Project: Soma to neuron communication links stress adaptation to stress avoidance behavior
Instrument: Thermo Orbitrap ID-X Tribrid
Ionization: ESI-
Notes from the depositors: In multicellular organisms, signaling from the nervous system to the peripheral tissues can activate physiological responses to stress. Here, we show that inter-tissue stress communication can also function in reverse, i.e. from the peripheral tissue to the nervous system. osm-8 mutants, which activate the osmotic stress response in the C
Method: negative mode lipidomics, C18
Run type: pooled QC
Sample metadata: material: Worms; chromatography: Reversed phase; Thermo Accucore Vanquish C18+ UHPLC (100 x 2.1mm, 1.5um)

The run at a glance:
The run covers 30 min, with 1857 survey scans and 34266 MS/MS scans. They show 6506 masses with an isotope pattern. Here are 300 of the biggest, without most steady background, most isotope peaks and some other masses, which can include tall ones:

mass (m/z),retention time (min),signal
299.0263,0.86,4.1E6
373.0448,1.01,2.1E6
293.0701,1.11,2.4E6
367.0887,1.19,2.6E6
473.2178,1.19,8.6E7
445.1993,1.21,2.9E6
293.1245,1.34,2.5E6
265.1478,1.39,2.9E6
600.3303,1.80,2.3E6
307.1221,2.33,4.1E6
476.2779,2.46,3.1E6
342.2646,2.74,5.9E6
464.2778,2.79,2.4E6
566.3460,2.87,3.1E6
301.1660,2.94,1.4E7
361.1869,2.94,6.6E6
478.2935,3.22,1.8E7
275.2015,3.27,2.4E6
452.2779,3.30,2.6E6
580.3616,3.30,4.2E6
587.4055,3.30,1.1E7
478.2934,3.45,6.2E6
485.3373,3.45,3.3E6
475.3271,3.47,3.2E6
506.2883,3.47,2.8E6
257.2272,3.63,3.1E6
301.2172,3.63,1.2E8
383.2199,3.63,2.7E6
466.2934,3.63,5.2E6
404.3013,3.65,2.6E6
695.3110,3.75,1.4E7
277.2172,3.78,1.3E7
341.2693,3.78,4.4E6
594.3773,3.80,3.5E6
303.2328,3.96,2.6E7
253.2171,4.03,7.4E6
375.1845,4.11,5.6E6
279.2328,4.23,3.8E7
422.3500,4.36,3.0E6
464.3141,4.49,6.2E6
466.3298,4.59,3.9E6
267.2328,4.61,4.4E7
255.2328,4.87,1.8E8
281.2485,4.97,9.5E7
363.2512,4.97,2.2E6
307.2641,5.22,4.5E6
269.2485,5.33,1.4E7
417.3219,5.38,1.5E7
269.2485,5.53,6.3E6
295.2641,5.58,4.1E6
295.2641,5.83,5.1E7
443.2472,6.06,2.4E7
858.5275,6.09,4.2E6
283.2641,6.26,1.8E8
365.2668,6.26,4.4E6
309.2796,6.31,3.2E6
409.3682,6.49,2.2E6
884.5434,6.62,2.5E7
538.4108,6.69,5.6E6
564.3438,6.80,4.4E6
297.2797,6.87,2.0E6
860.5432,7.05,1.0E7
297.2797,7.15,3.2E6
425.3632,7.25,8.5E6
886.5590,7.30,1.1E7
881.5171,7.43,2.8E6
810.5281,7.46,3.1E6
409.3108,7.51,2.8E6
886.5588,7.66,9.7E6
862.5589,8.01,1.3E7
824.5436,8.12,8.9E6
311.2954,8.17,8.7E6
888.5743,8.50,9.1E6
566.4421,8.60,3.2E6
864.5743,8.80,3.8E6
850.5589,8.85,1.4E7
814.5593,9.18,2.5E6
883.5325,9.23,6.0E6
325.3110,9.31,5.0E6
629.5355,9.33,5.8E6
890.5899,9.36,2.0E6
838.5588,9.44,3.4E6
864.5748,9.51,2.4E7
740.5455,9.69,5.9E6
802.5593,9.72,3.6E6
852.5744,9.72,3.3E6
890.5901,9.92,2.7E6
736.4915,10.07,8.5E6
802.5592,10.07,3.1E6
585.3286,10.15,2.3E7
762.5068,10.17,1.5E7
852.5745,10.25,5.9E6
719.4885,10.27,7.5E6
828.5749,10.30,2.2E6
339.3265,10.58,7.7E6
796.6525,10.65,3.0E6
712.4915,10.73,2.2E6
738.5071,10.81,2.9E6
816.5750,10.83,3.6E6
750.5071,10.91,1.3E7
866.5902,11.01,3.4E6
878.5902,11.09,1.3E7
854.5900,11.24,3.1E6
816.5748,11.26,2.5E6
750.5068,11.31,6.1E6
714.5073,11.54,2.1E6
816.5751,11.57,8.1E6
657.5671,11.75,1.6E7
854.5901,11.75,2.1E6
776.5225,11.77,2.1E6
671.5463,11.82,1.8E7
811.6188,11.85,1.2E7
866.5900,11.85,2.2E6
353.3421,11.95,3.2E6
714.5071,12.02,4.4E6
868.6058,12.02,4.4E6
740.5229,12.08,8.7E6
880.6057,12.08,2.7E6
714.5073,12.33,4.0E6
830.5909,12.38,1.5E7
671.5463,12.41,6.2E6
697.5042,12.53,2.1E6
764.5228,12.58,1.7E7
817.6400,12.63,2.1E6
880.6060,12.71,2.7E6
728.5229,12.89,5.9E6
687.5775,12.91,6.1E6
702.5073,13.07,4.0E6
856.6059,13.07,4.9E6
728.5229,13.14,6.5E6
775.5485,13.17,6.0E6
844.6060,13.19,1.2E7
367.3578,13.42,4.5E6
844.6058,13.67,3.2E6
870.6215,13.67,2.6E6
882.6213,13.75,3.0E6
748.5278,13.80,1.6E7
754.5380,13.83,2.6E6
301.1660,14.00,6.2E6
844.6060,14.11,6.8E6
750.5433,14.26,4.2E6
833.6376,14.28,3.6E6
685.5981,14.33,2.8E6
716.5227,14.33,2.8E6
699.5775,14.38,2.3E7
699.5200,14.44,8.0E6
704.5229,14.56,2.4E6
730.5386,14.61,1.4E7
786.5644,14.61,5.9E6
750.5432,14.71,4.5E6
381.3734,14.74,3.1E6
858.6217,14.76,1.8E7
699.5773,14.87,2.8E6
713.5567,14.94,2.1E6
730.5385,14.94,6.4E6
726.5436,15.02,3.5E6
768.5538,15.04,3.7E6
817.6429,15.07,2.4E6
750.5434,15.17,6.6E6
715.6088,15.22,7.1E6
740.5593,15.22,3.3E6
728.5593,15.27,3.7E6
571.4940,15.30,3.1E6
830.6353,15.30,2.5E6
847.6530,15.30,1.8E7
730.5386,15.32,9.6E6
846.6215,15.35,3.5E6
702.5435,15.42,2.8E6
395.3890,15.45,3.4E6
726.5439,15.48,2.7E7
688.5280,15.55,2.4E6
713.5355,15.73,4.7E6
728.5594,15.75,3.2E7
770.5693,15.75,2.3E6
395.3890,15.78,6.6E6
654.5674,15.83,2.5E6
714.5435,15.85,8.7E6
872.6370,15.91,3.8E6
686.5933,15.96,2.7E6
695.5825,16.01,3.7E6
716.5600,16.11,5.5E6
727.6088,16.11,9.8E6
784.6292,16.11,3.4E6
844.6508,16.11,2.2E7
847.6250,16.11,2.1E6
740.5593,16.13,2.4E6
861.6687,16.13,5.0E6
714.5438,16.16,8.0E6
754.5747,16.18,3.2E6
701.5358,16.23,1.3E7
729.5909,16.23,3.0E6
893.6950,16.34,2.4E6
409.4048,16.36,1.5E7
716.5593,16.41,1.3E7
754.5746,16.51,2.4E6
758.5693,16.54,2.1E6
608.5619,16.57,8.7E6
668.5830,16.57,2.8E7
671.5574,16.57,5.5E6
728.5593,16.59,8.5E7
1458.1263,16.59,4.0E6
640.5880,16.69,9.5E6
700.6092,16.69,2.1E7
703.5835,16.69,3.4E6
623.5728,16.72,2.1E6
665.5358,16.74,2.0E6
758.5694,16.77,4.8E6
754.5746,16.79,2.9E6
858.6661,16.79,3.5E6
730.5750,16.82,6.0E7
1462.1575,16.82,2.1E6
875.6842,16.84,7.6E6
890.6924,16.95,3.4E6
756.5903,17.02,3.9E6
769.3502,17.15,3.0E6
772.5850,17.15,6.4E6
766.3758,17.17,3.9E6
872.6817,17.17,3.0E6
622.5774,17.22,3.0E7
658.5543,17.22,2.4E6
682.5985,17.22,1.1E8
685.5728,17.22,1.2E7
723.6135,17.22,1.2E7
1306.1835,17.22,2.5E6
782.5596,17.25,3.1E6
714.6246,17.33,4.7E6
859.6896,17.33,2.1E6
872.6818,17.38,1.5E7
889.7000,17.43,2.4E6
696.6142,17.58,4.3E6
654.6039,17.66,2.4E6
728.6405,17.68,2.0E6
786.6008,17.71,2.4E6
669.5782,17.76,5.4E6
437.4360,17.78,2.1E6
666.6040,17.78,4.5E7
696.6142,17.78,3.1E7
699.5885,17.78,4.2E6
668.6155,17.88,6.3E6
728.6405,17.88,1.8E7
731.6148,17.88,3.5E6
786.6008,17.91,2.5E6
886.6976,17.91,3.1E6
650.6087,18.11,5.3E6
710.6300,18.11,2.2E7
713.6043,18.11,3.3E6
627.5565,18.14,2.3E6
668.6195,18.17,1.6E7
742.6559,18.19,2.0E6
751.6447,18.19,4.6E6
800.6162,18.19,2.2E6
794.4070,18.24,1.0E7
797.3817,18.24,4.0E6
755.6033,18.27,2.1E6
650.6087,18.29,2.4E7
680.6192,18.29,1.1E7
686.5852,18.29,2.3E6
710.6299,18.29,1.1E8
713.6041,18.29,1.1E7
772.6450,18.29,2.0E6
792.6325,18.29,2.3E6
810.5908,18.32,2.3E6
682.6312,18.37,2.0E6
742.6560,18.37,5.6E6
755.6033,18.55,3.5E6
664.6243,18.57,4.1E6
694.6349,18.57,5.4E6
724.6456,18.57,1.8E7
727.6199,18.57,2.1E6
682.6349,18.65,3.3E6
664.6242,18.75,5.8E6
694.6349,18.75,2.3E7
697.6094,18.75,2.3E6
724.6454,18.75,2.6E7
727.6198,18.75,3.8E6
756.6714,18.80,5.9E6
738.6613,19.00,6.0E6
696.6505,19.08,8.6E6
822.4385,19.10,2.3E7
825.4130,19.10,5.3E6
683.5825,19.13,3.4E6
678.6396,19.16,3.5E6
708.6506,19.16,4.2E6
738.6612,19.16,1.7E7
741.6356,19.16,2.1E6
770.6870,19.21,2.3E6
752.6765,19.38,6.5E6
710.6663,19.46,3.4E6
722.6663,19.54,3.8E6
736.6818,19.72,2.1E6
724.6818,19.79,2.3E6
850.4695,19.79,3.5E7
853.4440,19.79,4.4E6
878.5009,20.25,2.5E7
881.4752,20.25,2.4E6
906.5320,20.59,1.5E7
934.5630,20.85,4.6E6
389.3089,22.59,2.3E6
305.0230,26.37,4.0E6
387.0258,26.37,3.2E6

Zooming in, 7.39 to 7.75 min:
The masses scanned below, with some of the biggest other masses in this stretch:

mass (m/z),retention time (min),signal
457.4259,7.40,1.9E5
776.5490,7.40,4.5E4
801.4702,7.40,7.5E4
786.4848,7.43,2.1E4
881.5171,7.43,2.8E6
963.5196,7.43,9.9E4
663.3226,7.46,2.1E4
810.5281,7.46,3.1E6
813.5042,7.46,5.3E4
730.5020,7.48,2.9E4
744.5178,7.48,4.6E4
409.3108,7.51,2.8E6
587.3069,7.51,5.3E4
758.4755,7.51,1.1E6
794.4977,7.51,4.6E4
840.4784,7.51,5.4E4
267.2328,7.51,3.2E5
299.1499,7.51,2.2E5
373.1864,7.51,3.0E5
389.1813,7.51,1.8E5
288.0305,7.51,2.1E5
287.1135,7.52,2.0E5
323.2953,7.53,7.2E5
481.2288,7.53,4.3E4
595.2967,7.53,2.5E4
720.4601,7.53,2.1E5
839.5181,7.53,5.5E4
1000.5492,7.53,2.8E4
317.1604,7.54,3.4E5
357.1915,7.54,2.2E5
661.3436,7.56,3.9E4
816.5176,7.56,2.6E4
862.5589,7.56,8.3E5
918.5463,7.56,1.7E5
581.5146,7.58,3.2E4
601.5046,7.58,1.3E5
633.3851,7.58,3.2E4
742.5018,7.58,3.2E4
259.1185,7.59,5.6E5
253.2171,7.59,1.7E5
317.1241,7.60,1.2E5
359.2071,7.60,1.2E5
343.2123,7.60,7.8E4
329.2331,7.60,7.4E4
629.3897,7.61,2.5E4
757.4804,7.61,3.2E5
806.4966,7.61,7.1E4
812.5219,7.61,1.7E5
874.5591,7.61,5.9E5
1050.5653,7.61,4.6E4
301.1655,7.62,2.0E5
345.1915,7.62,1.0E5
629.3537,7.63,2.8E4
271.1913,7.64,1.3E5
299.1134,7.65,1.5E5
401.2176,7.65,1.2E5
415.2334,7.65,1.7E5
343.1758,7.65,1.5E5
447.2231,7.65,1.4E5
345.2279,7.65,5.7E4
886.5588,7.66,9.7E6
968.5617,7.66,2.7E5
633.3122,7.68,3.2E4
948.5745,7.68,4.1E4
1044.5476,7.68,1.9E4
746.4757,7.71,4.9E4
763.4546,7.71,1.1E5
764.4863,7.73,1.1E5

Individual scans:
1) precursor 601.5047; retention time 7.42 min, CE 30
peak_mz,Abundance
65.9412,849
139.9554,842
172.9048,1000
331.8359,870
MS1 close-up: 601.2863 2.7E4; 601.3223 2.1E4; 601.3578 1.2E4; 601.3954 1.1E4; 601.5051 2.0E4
Reads as inorganic or metal-containing ion. Confidence 0.65. The spectrum may be mixed.

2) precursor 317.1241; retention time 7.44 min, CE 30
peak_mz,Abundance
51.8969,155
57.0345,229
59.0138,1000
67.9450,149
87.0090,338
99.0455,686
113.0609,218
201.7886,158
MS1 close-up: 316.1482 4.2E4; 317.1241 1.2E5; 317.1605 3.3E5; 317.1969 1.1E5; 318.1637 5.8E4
Tentative composition C14H21O8-. Confidence 0.57. The spectrum may be mixed.
Annotated peaks: 57.0345: C3H5O- | 59.0138: C2H3O2- | 87.0090: C3H3O3- | 99.0455: C5H7O2- | 113.0609: C6H9O2-

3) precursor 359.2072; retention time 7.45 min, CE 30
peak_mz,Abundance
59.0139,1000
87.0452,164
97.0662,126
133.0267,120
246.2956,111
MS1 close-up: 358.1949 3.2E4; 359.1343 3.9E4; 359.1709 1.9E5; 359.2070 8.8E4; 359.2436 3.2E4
Tentative composition C18H31O7-. Confidence 0.85. The spectrum may be mixed.
Annotated peaks: 59.0139: C2H3O2- | 87.0452: C4H7O2- | 97.0662: C6H9O-

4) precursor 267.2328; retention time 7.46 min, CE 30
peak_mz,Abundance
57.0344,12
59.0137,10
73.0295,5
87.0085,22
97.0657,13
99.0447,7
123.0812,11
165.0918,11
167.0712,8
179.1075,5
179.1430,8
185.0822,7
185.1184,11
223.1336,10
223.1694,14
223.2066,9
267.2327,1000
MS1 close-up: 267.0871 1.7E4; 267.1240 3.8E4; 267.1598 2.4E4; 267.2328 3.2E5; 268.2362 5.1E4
C17H31O2-; most likely C17H32O2 as [M-H]-. No structure assigned.

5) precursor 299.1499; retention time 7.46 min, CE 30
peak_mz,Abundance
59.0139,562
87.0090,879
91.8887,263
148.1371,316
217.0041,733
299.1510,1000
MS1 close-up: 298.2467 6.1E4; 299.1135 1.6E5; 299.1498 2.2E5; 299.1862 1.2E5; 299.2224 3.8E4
Tentative composition C15H23O6-. A better scan would help confirm this. Confidence 0.83. The spectrum may be mixed.
Annotated peaks: 59.0139: C2H3O2- | 87.0090: C3H3O3- | 299.1510: C15H23O6- precursor

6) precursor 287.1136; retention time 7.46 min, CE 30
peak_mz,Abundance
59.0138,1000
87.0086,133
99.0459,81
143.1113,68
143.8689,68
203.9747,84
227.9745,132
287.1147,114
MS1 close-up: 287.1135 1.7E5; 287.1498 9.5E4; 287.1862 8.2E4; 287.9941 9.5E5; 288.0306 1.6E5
Tentative composition C13H19O7-. Confidence 0.56. The spectrum may be mixed.
Annotated peaks: 59.0138: C2H3O2- | 87.0086: C3H3O3- | 99.0459: C5H7O2- | 287.1147: C13H19O7- precursor

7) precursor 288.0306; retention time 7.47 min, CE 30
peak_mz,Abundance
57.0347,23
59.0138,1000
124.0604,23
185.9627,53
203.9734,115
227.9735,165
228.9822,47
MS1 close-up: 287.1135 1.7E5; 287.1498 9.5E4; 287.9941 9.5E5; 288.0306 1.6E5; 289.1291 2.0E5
Candidate ion formulas, none certain: C11H12Cl2N3O2- 0.25. The spectrum may be mixed.

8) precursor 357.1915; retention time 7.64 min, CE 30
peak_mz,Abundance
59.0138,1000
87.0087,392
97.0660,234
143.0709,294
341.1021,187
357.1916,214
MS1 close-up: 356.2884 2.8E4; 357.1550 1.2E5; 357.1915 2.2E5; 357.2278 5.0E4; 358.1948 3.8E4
The ion is C18H29O7-. Confidence 0.99.
Annotated peaks: 59.0138: C2H3O2- | 87.0087: C3H3O3- | 97.0660: C6H9O- | 143.0709: C7H11O3- | 357.1916: C18H29O7- precursor

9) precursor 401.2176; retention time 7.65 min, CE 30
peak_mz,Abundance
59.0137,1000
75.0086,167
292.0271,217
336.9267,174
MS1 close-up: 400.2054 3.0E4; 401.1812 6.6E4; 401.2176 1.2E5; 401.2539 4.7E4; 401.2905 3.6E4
The ion is C20H33O8-. Confidence 1.00.
Annotated peaks: 59.0137: C2H3O2- | 75.0086: C2H3O3-

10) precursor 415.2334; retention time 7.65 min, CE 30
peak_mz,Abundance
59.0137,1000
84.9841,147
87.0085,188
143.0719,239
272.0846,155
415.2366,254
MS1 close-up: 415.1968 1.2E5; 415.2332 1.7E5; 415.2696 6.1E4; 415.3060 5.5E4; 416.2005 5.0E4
The ion is C21H35O8-. Confidence 0.93.
Annotated peaks: 59.0137: C2H3O2- | 87.0085: C3H3O3- | 143.0719: C7H11O3- | 415.2366: C21H35O8- precursor

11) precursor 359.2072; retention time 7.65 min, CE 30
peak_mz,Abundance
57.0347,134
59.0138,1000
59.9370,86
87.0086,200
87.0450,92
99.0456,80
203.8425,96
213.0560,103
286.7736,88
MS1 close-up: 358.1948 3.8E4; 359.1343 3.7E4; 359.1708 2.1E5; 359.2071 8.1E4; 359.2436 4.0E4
The ion is C18H31O7-. Confidence 0.98.
Annotated peaks: 57.0347: C3H5O- | 59.0138: C2H3O2- | 87.0086: C3H3O3- | 87.0450: C4H7O2- | 99.0456: C5H7O2-

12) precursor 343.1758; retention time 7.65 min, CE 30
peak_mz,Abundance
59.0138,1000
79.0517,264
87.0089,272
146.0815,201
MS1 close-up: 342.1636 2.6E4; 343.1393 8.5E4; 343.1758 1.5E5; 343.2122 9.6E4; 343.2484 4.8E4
The ion is C17H27O7-. Confidence 0.95.
Annotated peaks: 59.0138: C2H3O2- | 87.0089: C3H3O3-

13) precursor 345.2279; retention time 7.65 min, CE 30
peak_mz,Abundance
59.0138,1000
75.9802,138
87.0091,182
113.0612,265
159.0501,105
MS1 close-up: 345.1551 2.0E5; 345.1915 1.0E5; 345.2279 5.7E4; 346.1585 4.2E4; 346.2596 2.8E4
The ion is C18H33O6-. Confidence 0.98.
Annotated peaks: 59.0138: C2H3O2- | 87.0091: C3H3O3- | 113.0612: C6H9O2-

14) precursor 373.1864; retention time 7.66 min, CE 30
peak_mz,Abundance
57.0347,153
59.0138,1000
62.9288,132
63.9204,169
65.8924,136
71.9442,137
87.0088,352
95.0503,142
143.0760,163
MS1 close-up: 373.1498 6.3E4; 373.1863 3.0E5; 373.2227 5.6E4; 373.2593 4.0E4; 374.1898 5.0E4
The ion is C18H29O8-. Confidence 0.98.
Annotated peaks: 57.0347: C3H5O- | 59.0138: C2H3O2- | 87.0088: C3H3O3- | 95.0503: C6H7O-

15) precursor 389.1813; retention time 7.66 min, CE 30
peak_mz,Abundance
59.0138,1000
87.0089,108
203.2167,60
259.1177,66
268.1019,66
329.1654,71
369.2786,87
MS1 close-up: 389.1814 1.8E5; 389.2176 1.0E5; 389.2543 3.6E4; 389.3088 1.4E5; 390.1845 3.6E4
The ion is C18H29O9-. Confidence 0.98.
Annotated peaks: 59.0138: C2H3O2- | 87.0089: C3H3O3- | 259.1177: C12H19O6-

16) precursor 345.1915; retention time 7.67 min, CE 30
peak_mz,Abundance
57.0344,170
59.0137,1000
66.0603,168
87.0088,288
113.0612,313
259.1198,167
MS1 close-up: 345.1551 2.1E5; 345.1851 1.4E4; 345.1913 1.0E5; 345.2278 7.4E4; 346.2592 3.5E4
The ion is C17H29O7-. Confidence 0.98.
Annotated peaks: 57.0344: C3H5O- | 59.0137: C2H3O2- | 87.0088: C3H3O3- | 113.0612: C6H9O2-

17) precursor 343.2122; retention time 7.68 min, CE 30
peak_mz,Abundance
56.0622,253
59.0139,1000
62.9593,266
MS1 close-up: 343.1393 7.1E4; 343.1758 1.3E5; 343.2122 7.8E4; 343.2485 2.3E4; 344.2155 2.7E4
The ion is C18H31O6-. Confidence 0.93.
Annotated peaks: 59.0139: C2H3O2-

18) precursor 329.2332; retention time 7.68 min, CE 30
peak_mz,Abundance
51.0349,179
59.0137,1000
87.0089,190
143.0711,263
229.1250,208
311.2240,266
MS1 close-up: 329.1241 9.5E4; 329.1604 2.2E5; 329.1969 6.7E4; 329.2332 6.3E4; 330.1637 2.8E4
The ion is C18H33O5-. Confidence 0.99.
Annotated peaks: 59.0137: C2H3O2- | 87.0089: C3H3O3- | 143.0711: C7H11O3-

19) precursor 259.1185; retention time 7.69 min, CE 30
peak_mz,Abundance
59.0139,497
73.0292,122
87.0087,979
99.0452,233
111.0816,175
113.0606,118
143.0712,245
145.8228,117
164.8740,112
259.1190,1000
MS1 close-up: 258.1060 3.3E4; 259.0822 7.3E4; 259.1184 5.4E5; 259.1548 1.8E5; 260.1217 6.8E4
The ion is C12H19O6-. Confidence 1.00.
Annotated peaks: 59.0139: C2H3O2- | 73.0292: C3H5O2- | 87.0087: C3H3O3- | 99.0452: C5H7O2- | 111.0816: C7H11O- | 113.0606: C6H9O2- | 143.0712: C7H11O3- | 259.1190: C12H19O6- precursor

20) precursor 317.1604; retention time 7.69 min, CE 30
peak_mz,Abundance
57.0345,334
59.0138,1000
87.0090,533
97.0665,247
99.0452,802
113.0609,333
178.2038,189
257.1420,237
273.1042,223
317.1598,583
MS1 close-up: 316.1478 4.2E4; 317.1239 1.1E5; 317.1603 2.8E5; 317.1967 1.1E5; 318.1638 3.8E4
The ion is C15H25O7-. Confidence 0.92.
Annotated peaks: 57.0345: C3H5O- | 59.0138: C2H3O2- | 87.0090: C3H3O3- | 97.0665: C6H9O- | 99.0452: C5H7O2- | 113.0609: C6H9O2- | 317.1598: C15H25O7- precursor

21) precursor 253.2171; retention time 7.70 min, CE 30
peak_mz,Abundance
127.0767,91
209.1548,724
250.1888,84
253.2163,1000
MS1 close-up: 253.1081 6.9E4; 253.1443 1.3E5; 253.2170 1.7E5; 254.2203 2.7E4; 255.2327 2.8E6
The ion is C16H29O2-. May be an in-source fragment. Confidence 1.00.
Annotated peaks: 127.0767: C7H11O2- | 209.1548: C13H21O2- (C3H8 lost) | 253.2163: C16H29O2- precursor

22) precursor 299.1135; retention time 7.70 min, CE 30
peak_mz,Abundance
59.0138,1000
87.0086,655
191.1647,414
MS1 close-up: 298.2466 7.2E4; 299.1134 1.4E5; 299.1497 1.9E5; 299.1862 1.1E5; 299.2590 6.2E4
The ion is C14H19O7-. Confidence 0.92.
Annotated peaks: 59.0138: C2H3O2- | 87.0086: C3H3O3-

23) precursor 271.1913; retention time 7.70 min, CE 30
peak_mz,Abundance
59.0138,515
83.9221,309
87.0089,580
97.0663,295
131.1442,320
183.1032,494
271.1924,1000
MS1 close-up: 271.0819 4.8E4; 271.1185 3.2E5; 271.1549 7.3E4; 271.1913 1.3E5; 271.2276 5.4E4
The ion is C15H27O4-. Confidence 0.99.
Annotated peaks: 59.0138: C2H3O2- | 87.0089: C3H3O3- | 97.0663: C6H9O- | 131.1442: C8H19O- | 183.1032: C10H15O3- (C5H12O lost) | 271.1924: C15H27O4- precursor

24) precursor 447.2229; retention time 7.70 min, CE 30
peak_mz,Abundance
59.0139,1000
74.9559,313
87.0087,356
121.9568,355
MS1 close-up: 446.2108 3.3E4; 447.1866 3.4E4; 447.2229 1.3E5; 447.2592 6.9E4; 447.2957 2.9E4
The ion is C21H35O10-. Confidence 0.93.
Annotated peaks: 59.0139: C2H3O2- | 87.0087: C3H3O3-

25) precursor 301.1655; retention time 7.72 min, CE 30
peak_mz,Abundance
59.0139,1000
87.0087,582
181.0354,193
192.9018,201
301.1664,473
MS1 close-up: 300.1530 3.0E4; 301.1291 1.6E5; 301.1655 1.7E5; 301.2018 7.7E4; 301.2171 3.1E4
The ion is C15H25O6-. Confidence 0.97.
Annotated peaks: 59.0139: C2H3O2- | 87.0087: C3H3O3- | 301.1664: C15H25O6- precursor

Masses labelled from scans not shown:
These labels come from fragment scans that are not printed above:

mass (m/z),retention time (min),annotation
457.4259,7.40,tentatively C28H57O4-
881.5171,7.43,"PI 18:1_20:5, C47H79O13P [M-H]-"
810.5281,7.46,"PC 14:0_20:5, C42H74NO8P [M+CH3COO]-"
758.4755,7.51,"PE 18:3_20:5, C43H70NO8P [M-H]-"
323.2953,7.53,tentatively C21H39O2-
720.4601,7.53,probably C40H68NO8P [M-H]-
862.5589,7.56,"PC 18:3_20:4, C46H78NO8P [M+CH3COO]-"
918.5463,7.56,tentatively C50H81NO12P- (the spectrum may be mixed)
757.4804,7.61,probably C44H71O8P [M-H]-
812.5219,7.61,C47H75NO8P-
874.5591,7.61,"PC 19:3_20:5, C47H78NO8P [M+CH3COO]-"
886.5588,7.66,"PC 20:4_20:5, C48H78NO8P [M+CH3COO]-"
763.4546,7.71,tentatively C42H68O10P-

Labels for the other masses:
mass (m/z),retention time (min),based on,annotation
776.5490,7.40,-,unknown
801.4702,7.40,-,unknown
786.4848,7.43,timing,probably [M+Cl]- of the molecule that gives 810.5281 (PC 14:0_20:5)
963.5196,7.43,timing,probably [M-H+CH3COONa]- of the molecule that gives 881.5171 (PI 18:1_20:5)
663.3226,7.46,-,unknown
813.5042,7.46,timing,probably [M+NO3]- of the molecule that gives 810.5281 (PC 14:0_20:5)
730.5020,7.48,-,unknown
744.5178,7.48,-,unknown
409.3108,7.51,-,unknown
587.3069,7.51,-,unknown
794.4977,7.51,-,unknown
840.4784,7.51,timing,probably [M-H+CH3COONa]- of the molecule that gives 758.4755 (PE 18:3_20:5)
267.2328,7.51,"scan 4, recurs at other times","probably C17H32O2 [M-H]- (perhaps background, or a peak's tail)"
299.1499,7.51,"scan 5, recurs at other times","tentatively C15H23O6- (the spectrum may be mixed) (perhaps background, or a peak's tail)"
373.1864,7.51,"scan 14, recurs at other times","C18H29O8- (perhaps background, or a peak's tail)"
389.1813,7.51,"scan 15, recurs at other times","C18H29O9- (perhaps background, or a peak's tail)"
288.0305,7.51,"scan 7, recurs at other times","unknown (perhaps background, or a peak's tail)"
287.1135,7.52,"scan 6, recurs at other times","tentatively C13H19O7- (the spectrum may be mixed) (perhaps background, or a peak's tail)"
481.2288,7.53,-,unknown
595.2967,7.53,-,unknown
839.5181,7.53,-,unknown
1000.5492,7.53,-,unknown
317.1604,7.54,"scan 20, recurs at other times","C15H25O7- (perhaps background, or a peak's tail)"
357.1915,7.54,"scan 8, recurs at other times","C18H29O7- (perhaps background, or a peak's tail)"
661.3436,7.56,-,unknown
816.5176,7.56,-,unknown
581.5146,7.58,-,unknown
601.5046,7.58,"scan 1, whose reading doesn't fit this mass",unknown
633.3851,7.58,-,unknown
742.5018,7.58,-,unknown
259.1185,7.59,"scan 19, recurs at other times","C12H19O6- (perhaps background, or a peak's tail)"
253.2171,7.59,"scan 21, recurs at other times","C16H29O2- (perhaps background, or a peak's tail)"
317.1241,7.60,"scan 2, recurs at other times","tentatively C14H21O8- (the spectrum may be mixed) (perhaps background, or a peak's tail)"
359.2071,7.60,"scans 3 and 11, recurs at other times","tentatively C18H31O7- (the spectrum may be mixed) (perhaps background, or a peak's tail)"
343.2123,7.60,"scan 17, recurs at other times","C18H31O6- (perhaps background, or a peak's tail)"
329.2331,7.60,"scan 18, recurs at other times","C18H33O5- (perhaps background, or a peak's tail)"
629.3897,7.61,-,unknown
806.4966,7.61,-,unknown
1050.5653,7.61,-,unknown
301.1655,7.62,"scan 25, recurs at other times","C15H25O6- (perhaps background, or a peak's tail)"
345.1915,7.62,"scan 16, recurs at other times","C17H29O7- (perhaps background, or a peak's tail)"
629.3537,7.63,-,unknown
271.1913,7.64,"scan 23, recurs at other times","C15H27O4- (perhaps background, or a peak's tail)"
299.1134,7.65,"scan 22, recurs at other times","C14H19O7- (perhaps background, or a peak's tail)"
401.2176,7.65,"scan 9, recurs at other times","C20H33O8- (perhaps background, or a peak's tail)"
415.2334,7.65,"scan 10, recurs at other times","C21H35O8- (perhaps background, or a peak's tail)"
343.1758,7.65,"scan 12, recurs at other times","C17H27O7- (perhaps background, or a peak's tail)"
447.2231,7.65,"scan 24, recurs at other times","C21H35O10- (perhaps background, or a peak's tail)"
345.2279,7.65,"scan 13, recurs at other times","C18H33O6- (perhaps background, or a peak's tail)"
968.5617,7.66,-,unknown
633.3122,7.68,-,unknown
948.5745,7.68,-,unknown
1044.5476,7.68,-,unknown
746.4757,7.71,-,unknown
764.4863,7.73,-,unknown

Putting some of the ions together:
- At 7.43 min, 2 masses probably come from one molecule, PI 18:1_20:5 (C47H79O13P): 881.5171 [M-H]- and 963.5196 [M-H+CH3COONa]-.
- At 7.46 min, 3 masses probably come from one molecule, PC 14:0_20:5 (C42H74NO8P): 810.5281 [M+CH3COO]-, 786.4848 [M+Cl]- and 813.5042 [M+NO3]-.
- At 7.51 min, 2 masses probably come from one molecule, PE 18:3_20:5 (C43H70NO8P): 758.4755 [M-H]- and 840.4784 [M-H+CH3COONa]-.